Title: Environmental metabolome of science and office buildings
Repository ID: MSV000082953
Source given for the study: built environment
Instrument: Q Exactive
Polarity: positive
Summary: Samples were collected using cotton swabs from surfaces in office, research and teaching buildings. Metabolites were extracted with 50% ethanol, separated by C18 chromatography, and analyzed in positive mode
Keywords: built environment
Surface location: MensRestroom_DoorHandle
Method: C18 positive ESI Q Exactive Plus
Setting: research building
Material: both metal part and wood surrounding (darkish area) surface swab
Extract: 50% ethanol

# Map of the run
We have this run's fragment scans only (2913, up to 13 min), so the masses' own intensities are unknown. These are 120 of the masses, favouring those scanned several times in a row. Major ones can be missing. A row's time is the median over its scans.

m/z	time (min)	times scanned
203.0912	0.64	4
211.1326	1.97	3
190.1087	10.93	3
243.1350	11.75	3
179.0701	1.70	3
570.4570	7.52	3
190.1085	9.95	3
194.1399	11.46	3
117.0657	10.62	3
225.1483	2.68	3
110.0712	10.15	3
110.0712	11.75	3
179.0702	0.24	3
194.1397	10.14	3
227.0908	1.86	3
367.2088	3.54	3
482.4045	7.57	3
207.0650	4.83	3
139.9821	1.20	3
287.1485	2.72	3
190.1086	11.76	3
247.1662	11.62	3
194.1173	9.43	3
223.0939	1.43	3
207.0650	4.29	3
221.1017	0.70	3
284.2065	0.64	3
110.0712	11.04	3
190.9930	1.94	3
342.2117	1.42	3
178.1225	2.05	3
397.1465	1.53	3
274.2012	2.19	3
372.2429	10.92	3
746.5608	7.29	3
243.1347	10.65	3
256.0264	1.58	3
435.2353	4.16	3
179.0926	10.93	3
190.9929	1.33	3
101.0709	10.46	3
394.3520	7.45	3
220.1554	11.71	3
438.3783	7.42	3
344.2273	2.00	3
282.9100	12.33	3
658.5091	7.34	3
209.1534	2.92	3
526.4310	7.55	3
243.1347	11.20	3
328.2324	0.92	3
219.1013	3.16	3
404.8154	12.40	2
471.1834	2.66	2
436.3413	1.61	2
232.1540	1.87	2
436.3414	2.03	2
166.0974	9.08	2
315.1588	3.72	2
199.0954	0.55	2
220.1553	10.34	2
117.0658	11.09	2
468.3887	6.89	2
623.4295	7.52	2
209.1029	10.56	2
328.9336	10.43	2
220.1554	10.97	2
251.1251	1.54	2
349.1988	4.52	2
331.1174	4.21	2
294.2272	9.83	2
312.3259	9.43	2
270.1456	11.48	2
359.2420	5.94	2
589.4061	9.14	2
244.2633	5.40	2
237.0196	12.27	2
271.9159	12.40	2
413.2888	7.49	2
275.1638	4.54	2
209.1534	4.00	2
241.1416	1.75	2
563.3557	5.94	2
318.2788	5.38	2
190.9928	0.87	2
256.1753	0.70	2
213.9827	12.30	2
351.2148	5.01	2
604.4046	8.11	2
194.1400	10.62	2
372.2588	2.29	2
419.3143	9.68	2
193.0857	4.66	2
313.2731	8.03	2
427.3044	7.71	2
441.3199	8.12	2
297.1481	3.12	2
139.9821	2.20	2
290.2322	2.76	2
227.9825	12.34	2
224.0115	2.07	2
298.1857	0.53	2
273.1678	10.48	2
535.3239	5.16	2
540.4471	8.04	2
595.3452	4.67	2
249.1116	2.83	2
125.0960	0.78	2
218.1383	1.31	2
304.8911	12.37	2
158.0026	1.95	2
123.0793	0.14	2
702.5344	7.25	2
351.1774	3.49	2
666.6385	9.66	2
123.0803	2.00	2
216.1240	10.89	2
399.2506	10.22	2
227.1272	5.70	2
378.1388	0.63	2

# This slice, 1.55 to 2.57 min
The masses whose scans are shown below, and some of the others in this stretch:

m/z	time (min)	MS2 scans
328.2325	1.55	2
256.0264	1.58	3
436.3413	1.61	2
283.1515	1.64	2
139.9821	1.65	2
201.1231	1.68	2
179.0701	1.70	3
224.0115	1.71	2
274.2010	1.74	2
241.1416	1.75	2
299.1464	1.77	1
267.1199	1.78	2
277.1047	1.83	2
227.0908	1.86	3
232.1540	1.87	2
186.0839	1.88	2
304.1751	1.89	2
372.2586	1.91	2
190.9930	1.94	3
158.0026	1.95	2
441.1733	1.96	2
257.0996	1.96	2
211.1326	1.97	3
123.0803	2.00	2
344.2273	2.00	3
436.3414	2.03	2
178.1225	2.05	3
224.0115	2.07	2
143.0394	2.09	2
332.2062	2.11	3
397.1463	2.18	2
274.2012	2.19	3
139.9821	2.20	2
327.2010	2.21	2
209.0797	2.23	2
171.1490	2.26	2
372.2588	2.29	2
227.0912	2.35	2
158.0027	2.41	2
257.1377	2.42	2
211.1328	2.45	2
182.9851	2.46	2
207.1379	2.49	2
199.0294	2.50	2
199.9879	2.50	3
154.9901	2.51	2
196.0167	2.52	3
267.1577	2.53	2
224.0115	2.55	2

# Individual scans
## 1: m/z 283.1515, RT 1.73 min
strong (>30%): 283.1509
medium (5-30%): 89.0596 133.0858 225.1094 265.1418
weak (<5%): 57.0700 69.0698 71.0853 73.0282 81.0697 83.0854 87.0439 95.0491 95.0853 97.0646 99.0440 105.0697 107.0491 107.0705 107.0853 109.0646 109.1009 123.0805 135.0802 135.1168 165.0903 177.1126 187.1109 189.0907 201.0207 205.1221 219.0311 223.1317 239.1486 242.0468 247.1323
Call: Best ion formula, uncertain: C13H24NaO5+. The call may need more than this one scan. (p = 0.61).
Fragment ions:
  283.1509 = precursor
  225.1094 = C10H18NaO4+
  205.1221 = C13H17O2+
  187.1109 = C13H15O+
  177.1126 = C8H17O4+
  133.0858 = C6H13O3+
  123.0805 = C8H11O+
  109.1009 = C8H13+
  109.0646 = C7H9O+
  107.0853 = C8H11+
  99.0440 = C5H7O2+
  97.0646 = C6H9O+
  95.0853 = C7H11+
  95.0491 = C6H7O+
  89.0596 = C4H9O2+
  87.0439 = C4H7O2+
  83.0854 = C6H11+
  81.0697 = C6H9+
  73.0282 = C3H5O2+
  71.0853 = C5H11+
  69.0698 = C5H9+
  57.0700 = C4H9+

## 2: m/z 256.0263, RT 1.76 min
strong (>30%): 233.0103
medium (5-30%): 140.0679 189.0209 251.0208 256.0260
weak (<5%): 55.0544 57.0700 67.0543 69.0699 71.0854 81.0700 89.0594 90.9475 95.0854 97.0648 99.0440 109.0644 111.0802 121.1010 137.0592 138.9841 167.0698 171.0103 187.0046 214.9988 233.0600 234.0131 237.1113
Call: Likely iron adduct ion: FeC9H14NO4+. (p = 0.76)

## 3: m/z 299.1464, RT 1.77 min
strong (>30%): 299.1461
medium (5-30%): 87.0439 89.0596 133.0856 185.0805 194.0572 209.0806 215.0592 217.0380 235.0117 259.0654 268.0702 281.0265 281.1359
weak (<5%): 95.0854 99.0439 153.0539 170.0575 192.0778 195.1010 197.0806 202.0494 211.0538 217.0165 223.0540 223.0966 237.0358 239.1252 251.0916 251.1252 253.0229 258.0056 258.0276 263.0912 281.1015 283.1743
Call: Ion C13H24NaO6+, likely [M+Na]+ of C13H24O6; structure open.

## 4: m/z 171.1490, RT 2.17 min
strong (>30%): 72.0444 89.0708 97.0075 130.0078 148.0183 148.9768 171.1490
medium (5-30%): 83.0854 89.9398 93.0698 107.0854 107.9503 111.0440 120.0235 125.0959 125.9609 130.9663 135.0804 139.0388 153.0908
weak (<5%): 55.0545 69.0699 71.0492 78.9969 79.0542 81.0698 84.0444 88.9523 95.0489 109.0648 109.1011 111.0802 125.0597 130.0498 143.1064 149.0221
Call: Best ion formula, uncertain: C9H19N2O+. This scan alone may not settle the call. Some main peaks are unassigned, so the spectrum may be mixed.

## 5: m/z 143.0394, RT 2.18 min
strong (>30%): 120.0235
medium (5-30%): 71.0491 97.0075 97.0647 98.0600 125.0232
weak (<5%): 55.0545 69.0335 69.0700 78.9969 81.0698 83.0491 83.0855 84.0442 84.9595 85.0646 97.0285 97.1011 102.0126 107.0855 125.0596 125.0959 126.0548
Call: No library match. No formula scored well. By mass alone: 98.0600 C5H8NO+, 97.0647 C6H9O+, 71.0491 C4H7O+.

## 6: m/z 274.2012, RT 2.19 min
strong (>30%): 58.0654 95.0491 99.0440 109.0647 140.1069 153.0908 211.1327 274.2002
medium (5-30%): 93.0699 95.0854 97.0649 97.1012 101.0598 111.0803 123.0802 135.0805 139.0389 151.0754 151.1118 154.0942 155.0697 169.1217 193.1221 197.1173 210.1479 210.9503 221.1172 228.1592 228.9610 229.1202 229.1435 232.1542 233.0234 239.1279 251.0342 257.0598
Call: Best ion formula, uncertain: C14H28NO4+. (p = 0.81).
Fragment ions:
  274.2002 = precursor
  232.1542 = C11H22NO4+
  229.1435 = C12H21O4+
  228.1592 = C12H22NO3+
  211.1327 = C12H19O3+
  210.1479 = C12H20NO2+
  197.1173 = C11H17O3+
  193.1221 = C12H17O2+
  169.1217 = C10H17O2+
  139.0389 = C7H7O3+
  135.0805 = C9H11O+
  123.0802 = C8H11O+
  111.0803 = C7H11O+
  109.0647 = C7H9O+
  101.0598 = C5H9O2+
  99.0440 = C5H7O2+
  97.1012 = C7H13+
  97.0649 = C6H9O+
  95.0854 = C7H11+
  95.0491 = C6H7O+
  93.0699 = C7H9+

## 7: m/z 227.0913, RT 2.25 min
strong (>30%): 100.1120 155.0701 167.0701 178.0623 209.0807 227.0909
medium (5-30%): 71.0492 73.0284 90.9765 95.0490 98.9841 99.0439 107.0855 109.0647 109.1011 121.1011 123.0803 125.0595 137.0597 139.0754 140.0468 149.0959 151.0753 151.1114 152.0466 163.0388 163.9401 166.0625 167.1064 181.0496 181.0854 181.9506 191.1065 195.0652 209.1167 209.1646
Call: Best ion formula, uncertain: C11H15O5+. Possibly formed in the source. (p = 0.78).
Fragment ions:
  227.0909 = precursor
  209.0807 = C11H13O4+
  195.0652 = C10H11O4+
  181.0854 = C10H13O3+
  181.0496 = C9H9O4+
  178.0623 = C10H10O3+•
  167.0701 = C9H11O3+
  166.0625 = C9H10O3+•
  163.0388 = C9H7O3+
  155.0701 = C8H11O3+
  151.0753 = C9H11O2+
  149.0959 = C10H13O+
  140.0468 = C7H8O3+•
  139.0754 = C8H11O2+
  137.0597 = C8H9O2+
  125.0595 = C7H9O2+
  123.0803 = C8H11O+
  121.1011 = C9H13+
  109.1011 = C8H13+
  109.0647 = C7H9O+
  107.0855 = C8H11+
  99.0439 = C5H7O2+
  95.0490 = C6H7O+
  73.0284 = C3H5O2+
  71.0492 = C4H7O+

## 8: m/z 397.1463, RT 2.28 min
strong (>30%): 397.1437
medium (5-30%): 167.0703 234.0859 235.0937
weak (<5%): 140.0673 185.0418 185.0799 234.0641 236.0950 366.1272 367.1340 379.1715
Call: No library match. Ranked ion formulas (unconfirmed): C17H26NaO9+, score 0.59. Top candidate: [M+Na]+ of C17H26O9. Under C17H26NaO9+: assigned ions: 235.0937 C11H16NaO4+, 185.0799 C9H13O4+, 185.0418 C6H10NaO5+, 167.0703 C9H11O3+. Neutral losses: C6H10O5 to 235.0937.

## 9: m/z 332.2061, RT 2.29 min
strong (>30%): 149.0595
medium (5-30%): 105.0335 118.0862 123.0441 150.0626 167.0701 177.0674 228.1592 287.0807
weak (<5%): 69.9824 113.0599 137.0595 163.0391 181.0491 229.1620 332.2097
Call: Best ion formula, uncertain: C16H30NO6+. This scan alone may not settle the call. (p = 0.78).
Fragment ions:
  332.2097 = precursor
  228.1592 = C12H22NO3+
  167.0701 = C9H11O3+
  163.0391 = C9H7O3+
  149.0595 = C9H9O2+
  137.0595 = C8H9O2+
  123.0441 = C7H7O2+
  113.0599 = C6H9O2+
  105.0335 = C7H5O+

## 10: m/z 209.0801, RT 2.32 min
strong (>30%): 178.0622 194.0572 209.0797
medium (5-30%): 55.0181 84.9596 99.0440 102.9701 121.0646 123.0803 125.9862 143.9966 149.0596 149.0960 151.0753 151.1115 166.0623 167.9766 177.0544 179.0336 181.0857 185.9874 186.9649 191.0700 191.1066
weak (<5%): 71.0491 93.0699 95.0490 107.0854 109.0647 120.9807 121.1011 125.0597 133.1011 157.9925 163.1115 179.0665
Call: Best ion formula, uncertain: C11H13O4+. This scan alone may not settle the call. (p = 0.86).
Fragment ions:
  209.0797 = precursor
  194.0572 = C10H10O4+•
  191.0700 = C11H11O3+
  181.0857 = C10H13O3+
  179.0336 = C9H7O4+
  178.0622 = C10H10O3+•
  177.0544 = C10H9O3+
  166.0623 = C9H10O3+•
  151.0753 = C9H11O2+
  149.0596 = C9H9O2+
  125.0597 = C7H9O2+
  123.0803 = C8H11O+
  121.1011 = C9H13+
  121.0646 = C8H9O+
  109.0647 = C7H9O+
  107.0854 = C8H11+
  99.0440 = C5H7O2+
  95.0490 = C6H7O+
  93.0699 = C7H9+
  71.0491 = C4H7O+
  55.0181 = C3H3O+

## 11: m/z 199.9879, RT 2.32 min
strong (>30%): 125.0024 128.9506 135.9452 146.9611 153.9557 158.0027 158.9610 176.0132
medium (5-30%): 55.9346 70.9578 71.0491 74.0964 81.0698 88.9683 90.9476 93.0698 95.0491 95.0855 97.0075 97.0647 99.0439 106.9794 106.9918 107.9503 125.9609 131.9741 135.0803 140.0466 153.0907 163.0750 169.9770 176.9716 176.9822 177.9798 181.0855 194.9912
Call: Likely iron adduct ion: FeC5H8N2O3+. (p = 0.95)

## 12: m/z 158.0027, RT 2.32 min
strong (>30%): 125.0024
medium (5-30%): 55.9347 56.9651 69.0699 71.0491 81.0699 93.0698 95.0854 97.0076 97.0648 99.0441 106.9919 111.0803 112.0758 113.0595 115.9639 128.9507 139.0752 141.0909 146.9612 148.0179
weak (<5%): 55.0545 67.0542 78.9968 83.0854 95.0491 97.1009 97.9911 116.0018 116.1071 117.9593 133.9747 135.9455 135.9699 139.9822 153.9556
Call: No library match. No formula scored well.

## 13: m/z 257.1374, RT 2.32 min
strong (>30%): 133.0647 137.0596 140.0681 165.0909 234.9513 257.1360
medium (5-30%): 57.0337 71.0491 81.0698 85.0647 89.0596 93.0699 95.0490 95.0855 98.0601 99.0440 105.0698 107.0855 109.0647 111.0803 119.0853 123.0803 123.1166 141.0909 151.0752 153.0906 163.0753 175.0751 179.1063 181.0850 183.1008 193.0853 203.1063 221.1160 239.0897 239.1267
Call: Best ion formula, uncertain: C13H21O5+. (p = 0.57).
Structure candidates for C13H20O5 [M+H]+, most likely first:
  2-[4-(3-Hydroxypropyl)-2-methoxyphenoxy]-1,3-propanediol, COc1cc(CCCO)ccc1OC(CO)CO, p=0.42
  other, p=0.58
Fragment ions:
  257.1360 = precursor
  239.1267 = C13H19O4+
  221.1160 = C13H17O3+
  203.1063 = C13H15O2+
  193.0853 = C11H13O3+
  183.1008 = C10H15O3+
  181.0850 = C10H13O3+
  179.1063 = C11H15O2+
  175.0751 = C11H11O2+
  165.0909 = C10H13O2+
  163.0753 = C10H11O2+
  153.0906 = C9H13O2+
  151.0752 = C9H11O2+
  141.0909 = C8H13O2+
  137.0596 = C8H9O2+
  133.0647 = C9H9O+
  123.1166 = C9H15+
  123.0803 = C8H11O+
  119.0853 = C9H11+
  111.0803 = C7H11O+
  109.0647 = C7H9O+
  107.0855 = C8H11+
  105.0698 = C8H9+
  99.0440 = C5H7O2+
  95.0855 = C7H11+
  95.0490 = C6H7O+
  93.0699 = C7H9+
  89.0596 = C4H9O2+
  85.0647 = C5H9O+
  81.0698 = C6H9+
  71.0491 = C4H7O+
  57.0337 = C3H5O+

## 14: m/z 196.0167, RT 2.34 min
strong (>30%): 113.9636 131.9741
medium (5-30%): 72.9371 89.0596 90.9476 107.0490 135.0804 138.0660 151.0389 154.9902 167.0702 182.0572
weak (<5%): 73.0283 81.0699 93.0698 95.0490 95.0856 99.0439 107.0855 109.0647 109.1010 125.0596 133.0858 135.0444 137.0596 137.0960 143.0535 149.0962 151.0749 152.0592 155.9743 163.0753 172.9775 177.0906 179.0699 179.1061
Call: Likely iron adduct ion: FeC6H10N3O+. (p = 0.52)

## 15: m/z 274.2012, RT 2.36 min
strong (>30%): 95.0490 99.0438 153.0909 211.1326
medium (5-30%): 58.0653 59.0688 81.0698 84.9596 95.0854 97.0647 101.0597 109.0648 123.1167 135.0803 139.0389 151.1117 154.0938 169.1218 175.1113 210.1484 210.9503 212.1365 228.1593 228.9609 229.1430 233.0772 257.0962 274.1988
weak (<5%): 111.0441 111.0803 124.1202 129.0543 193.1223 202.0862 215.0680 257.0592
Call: Best ion formula, uncertain: C14H28NO4+. (p = 0.81).
Fragment ions:
  274.1988 = precursor
  229.1430 = C12H21O4+
  228.1593 = C12H22NO3+
  211.1326 = C12H19O3+
  210.1484 = C12H20NO2+
  175.1113 = C12H15O+
  169.1218 = C10H17O2+
  139.0389 = C7H7O3+
  135.0803 = C9H11O+
  123.1167 = C9H15+
  111.0441 = C6H7O2+
  109.0648 = C7H9O+
  101.0597 = C5H9O2+
  99.0438 = C5H7O2+
  97.0647 = C6H9O+
  95.0854 = C7H11+
  95.0490 = C6H7O+
  81.0698 = C6H9+

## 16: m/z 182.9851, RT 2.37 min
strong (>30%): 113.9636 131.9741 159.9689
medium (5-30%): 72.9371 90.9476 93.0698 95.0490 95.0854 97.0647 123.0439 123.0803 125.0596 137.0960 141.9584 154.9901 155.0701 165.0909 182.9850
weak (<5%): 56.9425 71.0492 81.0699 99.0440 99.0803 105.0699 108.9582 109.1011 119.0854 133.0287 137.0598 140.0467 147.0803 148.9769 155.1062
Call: Likely iron adduct ion: FeC5H7N2O2+. This scan alone may not settle the call. (p = 0.92)

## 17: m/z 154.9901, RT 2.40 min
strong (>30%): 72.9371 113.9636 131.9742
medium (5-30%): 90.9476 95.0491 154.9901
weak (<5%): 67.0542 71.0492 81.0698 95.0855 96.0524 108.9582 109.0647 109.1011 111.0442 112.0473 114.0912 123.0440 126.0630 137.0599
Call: Reads as inorganic or metal-containing ion. (p = 0.80)

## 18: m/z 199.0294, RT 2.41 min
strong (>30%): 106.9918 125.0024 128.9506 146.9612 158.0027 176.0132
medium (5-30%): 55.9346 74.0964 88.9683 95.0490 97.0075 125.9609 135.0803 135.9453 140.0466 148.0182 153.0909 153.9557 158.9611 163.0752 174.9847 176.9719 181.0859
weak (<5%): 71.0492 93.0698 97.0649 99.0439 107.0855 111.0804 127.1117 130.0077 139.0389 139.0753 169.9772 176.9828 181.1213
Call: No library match. No formula scored well.

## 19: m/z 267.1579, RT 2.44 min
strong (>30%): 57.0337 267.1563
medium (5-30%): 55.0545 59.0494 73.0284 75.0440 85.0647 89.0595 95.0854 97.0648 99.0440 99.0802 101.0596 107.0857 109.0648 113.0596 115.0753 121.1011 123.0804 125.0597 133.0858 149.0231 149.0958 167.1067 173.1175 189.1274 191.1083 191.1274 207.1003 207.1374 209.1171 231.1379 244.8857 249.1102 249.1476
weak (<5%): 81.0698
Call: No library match. Ranked ion formulas (unconfirmed): C15H23O4+, score 0.85. Under C15H23O4+: assigned product ions: 249.1476 C15H21O3+, 231.1379 C15H19O2+, 209.1171 C12H17O3+, 207.1374 C13H19O2+, 191.1274 C9H19O4+, 189.1274 C13H17O+, 173.1175 C9H17O3+, 167.1067 C10H15O2+, 149.0958 C10H13O+, 125.0597 C7H9O2+, 123.0804 C8H11O+, 121.1011 C9H13+, 115.0753 C6H11O2+, 113.0596 C6H9O2+, 109.0648 C7H9O+, 107.0857 C8H11+, 101.0596 C5H9O2+, 99.0802 C6H11O+, 99.0440 C5H7O2+, 97.0648 C6H9O+, 95.0854 C7H11+, 85.0647 C5H9O+, 81.0698 C6H9+, 75.0440 C3H7O2+, 73.0284 C3H5O2+, 59.0494 C3H7O+, 57.0337 C3H5O+, 55.0545 C4H7+. Neutral losses: H2O to 249.1476, 2 H2O to 231.1379, C2H4O2 to 207.1374, C6H10O4 to 121.1011.

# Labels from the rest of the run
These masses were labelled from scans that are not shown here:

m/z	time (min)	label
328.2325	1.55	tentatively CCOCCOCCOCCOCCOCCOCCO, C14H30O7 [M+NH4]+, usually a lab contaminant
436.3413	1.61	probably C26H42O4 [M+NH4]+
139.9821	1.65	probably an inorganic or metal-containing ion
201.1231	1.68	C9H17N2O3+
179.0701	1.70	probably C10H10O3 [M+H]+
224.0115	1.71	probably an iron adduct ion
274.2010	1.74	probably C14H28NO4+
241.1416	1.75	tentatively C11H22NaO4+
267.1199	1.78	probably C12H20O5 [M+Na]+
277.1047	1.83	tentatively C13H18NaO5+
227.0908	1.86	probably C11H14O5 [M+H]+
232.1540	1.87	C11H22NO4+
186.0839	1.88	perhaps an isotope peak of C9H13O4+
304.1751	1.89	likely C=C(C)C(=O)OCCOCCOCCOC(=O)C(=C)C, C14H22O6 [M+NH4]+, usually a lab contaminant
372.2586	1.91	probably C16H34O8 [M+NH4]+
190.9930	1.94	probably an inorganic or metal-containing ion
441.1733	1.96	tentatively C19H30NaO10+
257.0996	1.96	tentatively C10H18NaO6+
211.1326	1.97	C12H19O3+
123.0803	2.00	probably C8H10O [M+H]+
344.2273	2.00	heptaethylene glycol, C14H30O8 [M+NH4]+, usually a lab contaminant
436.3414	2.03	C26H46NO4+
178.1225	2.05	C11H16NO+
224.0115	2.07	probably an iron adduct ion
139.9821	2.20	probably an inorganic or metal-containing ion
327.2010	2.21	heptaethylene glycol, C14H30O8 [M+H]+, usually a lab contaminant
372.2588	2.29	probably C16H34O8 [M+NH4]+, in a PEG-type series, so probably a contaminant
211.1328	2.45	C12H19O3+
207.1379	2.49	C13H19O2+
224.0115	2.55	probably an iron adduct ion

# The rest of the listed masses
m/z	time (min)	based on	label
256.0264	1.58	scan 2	probably an iron adduct ion
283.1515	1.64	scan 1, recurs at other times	tentatively C13H24NaO5+ (perhaps background, or a peak's tail)
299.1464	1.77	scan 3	probably C13H24O6 [M+Na]+
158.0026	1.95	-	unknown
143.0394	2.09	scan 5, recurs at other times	unknown (perhaps background, or a peak's tail)
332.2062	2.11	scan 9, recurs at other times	tentatively C16H30NO6+ (perhaps background, or a peak's tail)
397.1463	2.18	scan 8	unknown
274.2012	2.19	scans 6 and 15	tentatively C14H28NO4+
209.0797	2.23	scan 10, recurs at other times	tentatively C11H13O4+ (perhaps background, or a peak's tail)
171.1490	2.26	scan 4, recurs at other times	tentatively C9H19N2O+ (the spectrum may be mixed) (perhaps background, or a peak's tail)
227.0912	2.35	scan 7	tentatively C11H15O5+
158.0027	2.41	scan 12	unknown
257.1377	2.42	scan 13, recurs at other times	tentatively C13H21O5+ (perhaps background, or a peak's tail)
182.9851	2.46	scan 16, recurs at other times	probably an iron adduct ion (perhaps background, or a peak's tail)
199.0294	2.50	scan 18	unknown
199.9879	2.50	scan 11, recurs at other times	probably an iron adduct ion (perhaps background, or a peak's tail)
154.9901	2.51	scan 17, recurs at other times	probably an inorganic or metal-containing ion (perhaps background, or a peak's tail)
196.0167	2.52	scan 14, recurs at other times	probably an iron adduct ion (perhaps background, or a peak's tail)
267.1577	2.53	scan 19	unknown